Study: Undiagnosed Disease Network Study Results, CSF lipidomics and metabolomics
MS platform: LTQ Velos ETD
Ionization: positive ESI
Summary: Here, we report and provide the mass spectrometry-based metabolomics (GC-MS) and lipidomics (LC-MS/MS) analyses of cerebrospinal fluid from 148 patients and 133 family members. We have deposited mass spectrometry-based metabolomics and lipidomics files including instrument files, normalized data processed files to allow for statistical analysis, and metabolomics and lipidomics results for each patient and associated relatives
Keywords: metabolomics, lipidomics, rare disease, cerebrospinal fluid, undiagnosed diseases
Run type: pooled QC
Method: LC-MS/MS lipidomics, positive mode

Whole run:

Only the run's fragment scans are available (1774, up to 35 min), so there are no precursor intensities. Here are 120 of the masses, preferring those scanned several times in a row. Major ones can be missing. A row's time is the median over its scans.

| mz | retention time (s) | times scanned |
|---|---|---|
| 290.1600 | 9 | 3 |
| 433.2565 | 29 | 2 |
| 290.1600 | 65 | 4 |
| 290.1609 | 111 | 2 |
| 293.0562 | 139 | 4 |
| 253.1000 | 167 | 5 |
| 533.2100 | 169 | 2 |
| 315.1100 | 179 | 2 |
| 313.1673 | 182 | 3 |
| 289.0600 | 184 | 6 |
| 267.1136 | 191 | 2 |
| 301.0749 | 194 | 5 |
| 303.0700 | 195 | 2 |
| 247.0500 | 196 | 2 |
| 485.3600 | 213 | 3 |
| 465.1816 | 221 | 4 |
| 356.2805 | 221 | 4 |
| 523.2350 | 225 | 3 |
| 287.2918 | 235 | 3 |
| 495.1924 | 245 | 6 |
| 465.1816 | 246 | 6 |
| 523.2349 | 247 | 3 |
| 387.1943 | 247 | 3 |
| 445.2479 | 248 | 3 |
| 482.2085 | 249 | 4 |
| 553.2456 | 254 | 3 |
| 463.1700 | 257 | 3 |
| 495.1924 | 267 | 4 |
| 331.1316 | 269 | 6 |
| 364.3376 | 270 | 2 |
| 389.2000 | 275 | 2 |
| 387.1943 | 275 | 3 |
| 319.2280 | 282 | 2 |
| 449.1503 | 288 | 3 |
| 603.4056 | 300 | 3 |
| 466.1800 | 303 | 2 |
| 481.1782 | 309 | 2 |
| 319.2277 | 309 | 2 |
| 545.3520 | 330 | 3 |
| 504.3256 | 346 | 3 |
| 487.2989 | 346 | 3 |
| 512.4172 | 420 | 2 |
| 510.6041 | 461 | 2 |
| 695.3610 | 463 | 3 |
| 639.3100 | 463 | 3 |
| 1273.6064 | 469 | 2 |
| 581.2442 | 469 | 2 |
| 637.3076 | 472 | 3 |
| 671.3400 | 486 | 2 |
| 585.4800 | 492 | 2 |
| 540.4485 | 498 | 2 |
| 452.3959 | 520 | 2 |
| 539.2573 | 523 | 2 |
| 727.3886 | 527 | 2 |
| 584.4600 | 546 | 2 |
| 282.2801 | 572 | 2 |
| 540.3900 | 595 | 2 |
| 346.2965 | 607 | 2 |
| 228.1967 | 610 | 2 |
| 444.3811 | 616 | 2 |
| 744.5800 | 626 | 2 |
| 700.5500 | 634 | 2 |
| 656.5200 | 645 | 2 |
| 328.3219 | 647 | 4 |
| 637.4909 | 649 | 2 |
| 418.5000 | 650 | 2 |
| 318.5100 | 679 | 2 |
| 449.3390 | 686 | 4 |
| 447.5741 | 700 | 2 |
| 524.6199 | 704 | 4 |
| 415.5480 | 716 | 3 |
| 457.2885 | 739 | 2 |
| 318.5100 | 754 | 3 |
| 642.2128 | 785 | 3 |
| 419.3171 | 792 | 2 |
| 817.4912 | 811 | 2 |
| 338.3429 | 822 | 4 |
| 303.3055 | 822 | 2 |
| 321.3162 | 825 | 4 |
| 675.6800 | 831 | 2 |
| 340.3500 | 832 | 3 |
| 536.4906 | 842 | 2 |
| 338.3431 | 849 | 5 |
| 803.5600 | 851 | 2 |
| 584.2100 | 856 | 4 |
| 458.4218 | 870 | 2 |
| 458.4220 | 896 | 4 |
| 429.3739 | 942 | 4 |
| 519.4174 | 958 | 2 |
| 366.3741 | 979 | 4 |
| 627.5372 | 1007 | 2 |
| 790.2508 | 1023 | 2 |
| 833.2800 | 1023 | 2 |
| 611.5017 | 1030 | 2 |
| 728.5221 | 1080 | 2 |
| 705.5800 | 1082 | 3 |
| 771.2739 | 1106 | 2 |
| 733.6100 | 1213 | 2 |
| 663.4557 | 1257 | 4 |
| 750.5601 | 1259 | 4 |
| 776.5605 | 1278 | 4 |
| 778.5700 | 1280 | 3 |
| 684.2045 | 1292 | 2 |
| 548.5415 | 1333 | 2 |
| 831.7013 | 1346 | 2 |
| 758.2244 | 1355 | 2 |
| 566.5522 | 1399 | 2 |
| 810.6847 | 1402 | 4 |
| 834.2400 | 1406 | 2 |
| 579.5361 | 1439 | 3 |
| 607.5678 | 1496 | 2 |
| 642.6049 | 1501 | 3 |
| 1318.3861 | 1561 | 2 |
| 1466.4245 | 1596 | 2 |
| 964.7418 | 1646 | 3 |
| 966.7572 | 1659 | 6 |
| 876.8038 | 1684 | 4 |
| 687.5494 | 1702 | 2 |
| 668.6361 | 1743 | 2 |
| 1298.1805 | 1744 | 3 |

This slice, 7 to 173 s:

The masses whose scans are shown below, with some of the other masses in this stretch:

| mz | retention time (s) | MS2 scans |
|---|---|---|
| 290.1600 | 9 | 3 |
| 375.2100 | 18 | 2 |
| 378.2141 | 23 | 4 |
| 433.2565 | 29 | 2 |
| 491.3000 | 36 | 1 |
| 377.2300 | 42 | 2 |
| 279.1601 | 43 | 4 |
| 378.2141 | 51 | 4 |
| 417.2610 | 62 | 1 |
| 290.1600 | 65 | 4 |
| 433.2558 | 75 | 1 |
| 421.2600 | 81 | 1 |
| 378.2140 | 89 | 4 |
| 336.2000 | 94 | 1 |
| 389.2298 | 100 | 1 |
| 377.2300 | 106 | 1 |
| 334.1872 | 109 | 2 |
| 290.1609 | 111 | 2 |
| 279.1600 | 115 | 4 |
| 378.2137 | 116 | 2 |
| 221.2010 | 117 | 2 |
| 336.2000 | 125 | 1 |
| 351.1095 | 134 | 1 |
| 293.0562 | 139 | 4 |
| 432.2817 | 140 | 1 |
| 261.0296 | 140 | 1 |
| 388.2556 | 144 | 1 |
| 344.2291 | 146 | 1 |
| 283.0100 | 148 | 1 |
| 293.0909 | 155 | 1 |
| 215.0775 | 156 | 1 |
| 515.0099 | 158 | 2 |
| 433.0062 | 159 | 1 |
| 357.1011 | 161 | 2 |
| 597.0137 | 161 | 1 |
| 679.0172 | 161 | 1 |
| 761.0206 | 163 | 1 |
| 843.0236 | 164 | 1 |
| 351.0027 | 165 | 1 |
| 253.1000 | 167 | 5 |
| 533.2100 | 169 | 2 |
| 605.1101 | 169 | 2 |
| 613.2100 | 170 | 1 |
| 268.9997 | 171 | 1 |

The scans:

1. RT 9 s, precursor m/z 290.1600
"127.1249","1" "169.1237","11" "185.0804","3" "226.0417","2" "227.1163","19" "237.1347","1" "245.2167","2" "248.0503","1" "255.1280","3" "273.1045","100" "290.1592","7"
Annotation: The ion is C13H24NO6+. This scan alone may not settle the call. Much of the strong signal is not assigned to this ion.

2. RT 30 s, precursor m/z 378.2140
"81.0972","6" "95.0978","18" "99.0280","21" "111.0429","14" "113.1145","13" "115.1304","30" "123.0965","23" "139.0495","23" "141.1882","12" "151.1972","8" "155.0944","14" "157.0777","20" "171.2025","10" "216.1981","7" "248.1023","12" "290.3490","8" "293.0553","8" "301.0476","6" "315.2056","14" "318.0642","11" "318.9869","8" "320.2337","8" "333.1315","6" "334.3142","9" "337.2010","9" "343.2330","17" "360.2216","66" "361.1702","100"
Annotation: Tentative composition C17H32NO8+. This scan alone may not settle the call.

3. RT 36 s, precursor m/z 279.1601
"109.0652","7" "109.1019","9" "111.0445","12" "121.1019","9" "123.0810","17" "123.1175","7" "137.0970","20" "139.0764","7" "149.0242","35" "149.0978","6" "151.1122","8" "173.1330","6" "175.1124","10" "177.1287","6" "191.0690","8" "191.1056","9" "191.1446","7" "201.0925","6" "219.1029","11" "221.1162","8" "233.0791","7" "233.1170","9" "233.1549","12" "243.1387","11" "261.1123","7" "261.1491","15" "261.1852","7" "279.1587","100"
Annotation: The ion is C16H23O4+. Estimated probability 1.00.
Peak assignments:
- 109.0652 C7H9O+
- 109.1019 C8H13+
- 111.0445 C6H7O2+
- 121.1019 C9H13+
- 123.0810 C8H11O+
- 123.1175 C9H15+
- 137.0970 C9H13O+
- 139.0764 C8H11O2+
- 149.0242 C8H5O3+
- 151.1122 C10H15O+
- 173.1330 C13H17+
- 175.1124 C12H15O+
- 177.1287 C12H17O+
- 191.1446 C13H19O+ (C3H4O3 lost)
- 201.0925 C13H13O2+
- 219.1029 C13H15O3+ (C3H8O lost)
- 233.1549 C15H21O2+ (CH2O2 lost)
- 243.1387 C16H19O2+ (2 H2O lost)
- 261.1491 C16H21O3+ (H2O lost)
- 279.1587 precursor

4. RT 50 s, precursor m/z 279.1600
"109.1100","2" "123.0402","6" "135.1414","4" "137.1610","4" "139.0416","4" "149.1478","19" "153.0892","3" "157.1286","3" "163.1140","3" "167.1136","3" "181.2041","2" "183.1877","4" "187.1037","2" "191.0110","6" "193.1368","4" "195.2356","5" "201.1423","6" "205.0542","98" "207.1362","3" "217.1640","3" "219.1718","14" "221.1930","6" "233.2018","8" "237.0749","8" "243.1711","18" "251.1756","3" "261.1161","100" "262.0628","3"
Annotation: The ion is C16H23O4+. This scan alone may not settle the call. Much of the strong signal is not assigned to this ion.

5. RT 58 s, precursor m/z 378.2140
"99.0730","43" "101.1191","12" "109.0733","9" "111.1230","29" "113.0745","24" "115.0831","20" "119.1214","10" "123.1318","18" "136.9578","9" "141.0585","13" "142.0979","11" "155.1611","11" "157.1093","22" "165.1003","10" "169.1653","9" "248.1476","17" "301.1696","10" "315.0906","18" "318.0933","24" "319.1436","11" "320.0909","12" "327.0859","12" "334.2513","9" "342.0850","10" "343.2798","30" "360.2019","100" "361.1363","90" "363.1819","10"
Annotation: Low-mass fragments fit 157.1093 C6H13N4O+, 142.0979 C6H12N3O+.

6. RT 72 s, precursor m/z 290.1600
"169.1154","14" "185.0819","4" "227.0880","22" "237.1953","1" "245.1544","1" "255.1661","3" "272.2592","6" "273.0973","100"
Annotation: The ion is C13H24NO6+. This scan alone may not settle the call. Much of the strong signal is not assigned to this ion.

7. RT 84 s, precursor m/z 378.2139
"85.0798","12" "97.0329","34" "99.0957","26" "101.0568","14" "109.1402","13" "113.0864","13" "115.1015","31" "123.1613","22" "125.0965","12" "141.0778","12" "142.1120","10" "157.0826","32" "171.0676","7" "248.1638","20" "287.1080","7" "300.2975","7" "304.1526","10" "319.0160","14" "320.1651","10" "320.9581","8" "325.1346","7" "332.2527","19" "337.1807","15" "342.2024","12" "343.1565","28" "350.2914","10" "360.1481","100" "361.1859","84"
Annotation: Tentative composition C17H32NO8+. This scan alone may not settle the call.

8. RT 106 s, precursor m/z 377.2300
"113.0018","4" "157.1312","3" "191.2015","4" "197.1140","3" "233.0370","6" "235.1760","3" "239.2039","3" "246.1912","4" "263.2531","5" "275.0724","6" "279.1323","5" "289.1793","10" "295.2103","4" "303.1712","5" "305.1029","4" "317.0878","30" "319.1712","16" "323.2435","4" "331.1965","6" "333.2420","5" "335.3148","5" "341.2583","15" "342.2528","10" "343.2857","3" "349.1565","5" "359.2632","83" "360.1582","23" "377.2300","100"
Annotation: Tentative composition C20H34NaO5+. This scan alone may not settle the call. Much of the strong signal is not assigned to this ion.

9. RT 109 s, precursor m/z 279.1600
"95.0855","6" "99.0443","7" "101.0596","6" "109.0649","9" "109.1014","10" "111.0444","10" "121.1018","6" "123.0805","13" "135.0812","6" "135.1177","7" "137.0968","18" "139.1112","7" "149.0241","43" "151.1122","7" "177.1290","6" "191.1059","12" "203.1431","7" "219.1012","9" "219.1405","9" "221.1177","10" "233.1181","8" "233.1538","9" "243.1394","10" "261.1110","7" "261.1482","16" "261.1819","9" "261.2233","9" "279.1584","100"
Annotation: C16H23O4+; most likely C16H22O4 as [M+H]+. No structure assigned. Estimated probability 0.85.
Peak assignments:
- 95.0855 C7H11+
- 99.0443 C5H7O2+
- 101.0596 C5H9O2+
- 109.0649 C7H9O+
- 109.1014 C8H13+
- 111.0444 C6H7O2+
- 121.1018 C9H13+
- 123.0805 C8H11O+
- 135.0812 C9H11O+
- 135.1177 C10H15+
- 137.0968 C9H13O+
- 149.0241 C8H5O3+
- 151.1122 C10H15O+
- 177.1290 C12H17O+
- 203.1431 C14H19O+ (C2H4O3 lost)
- 221.1177 C13H17O3+ (C3H6O lost)
- 233.1181 C14H17O3+ (C2H6O lost)
- 233.1538 C15H21O2+ (CH2O2 lost)
- 243.1394 C16H19O2+ (2 H2O lost)
- 279.1584 precursor
Candidates for C16H22O4 [M+H]+, with the chance of each:
- 14% Dibutyl phthalate, CCCCOC(=O)c1ccccc1C(=O)OCCCC
- 86% other

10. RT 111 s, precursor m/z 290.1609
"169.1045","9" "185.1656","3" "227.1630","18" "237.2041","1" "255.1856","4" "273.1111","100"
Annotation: The ion is C13H24NO6+. This scan alone may not settle the call. Much of the strong signal is not assigned to this ion.

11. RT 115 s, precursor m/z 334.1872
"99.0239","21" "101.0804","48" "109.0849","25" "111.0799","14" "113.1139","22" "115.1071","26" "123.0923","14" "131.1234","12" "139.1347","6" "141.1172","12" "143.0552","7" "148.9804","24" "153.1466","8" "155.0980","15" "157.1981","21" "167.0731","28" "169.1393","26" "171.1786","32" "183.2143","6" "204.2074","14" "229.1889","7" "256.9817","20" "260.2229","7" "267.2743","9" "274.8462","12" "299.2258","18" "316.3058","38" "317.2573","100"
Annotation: The ion is C15H28NO7+. This scan alone may not settle the call. Much of the strong signal is not assigned to this ion.

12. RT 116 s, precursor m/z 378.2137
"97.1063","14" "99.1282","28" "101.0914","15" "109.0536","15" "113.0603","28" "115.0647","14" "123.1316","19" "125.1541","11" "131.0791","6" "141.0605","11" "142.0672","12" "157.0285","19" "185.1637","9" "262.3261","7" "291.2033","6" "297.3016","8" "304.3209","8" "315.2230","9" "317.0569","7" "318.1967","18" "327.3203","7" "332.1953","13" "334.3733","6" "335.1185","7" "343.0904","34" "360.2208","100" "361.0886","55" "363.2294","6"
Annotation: Tentative composition C17H32NO8+. This scan alone may not settle the call.

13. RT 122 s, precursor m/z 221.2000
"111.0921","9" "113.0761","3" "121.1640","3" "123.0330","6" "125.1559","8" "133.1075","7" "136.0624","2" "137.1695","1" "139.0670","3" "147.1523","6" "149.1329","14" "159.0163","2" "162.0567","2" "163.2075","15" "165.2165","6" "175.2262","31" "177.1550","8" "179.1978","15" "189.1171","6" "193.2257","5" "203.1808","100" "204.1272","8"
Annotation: Low-mass fragments fit 149.1329 C11H17+, 111.0921 C6H11N2+.

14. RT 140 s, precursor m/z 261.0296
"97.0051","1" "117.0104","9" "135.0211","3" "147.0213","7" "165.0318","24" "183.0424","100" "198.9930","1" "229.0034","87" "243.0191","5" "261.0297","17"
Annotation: Probably not a sample metabolite as such: calcium adduct ion, CaC8H13O7+. Estimated probability 0.67.

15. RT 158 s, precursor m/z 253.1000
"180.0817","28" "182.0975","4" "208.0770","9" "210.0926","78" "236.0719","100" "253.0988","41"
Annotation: Candidate ion formulas, none certain: C12H14FN2O3+ 0.22.

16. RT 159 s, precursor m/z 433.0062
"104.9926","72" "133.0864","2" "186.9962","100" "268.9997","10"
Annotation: Probably not a sample metabolite as such: salt cluster ion, C10H15O10Na6+. Estimated probability 0.87.

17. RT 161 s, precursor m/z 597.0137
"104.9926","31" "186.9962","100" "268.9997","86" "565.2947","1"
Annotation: Probably not a sample metabolite as such: salt cluster ion, C14H21O14Na8+. Estimated probability 0.94.

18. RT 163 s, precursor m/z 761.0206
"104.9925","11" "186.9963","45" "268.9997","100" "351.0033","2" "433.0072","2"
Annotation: Probably not a sample metabolite as such: salt cluster ion, C18H27O18Na10+. Estimated probability 0.85.

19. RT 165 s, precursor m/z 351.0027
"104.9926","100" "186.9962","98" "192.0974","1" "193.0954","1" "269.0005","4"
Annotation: Probably not a sample metabolite as such: salt cluster ion, C8H12O8Na5+. Estimated probability 0.97.

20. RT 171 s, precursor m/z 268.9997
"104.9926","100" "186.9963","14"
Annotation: Probably not a sample metabolite as such: salt cluster ion, C6H9O6Na4+. Estimated probability 0.97.

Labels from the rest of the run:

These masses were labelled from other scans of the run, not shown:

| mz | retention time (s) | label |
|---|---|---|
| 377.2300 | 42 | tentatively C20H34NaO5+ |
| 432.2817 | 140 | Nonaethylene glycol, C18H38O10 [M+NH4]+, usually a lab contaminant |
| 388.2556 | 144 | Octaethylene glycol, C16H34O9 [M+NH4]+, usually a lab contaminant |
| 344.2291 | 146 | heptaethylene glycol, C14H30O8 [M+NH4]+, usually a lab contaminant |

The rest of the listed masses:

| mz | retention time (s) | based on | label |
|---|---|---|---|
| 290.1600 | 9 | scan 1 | probably C13H24NO6+ (the spectrum may be mixed) |
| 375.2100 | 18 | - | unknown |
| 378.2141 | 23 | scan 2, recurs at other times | tentatively C17H32NO8+ (perhaps background, or a peak's tail) |
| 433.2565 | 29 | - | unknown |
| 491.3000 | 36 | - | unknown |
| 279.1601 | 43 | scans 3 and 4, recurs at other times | C16H23O4+ (perhaps background, or a peak's tail) |
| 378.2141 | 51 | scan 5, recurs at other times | unknown (perhaps background, or a peak's tail) |
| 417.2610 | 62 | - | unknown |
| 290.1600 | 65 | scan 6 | probably C13H24NO6+ (the spectrum may be mixed) |
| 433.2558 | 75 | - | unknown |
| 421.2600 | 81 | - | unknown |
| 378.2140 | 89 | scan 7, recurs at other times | tentatively C17H32NO8+ (perhaps background, or a peak's tail) |
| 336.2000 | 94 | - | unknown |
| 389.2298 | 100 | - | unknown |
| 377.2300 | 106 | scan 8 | tentatively C20H34NaO5+ (the spectrum may be mixed) |
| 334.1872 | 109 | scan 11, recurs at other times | probably C15H28NO7+ (the spectrum may be mixed) (perhaps background, or a peak's tail) |
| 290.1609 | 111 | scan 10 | probably C13H24NO6+ (the spectrum may be mixed) |
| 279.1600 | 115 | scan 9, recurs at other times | probably C16H22O4 [M+H]+ (perhaps background, or a peak's tail) |
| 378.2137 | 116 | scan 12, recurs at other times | tentatively C17H32NO8+ (perhaps background, or a peak's tail) |
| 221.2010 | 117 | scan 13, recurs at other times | unknown (perhaps background, or a peak's tail) |
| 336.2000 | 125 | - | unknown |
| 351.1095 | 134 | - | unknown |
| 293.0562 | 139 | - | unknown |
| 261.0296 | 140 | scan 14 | probably a calcium adduct ion |
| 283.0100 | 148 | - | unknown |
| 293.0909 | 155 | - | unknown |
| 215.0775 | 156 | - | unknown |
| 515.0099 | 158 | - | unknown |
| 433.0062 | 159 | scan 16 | probably a salt cluster ion |
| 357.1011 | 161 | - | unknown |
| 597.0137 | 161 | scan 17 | probably a salt cluster ion |
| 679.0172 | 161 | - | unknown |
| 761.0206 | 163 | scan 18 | probably a salt cluster ion |
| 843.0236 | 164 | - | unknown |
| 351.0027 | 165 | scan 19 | probably a salt cluster ion |
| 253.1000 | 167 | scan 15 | unknown |
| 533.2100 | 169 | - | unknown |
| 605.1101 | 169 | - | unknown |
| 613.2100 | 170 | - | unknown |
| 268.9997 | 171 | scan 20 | probably a salt cluster ion |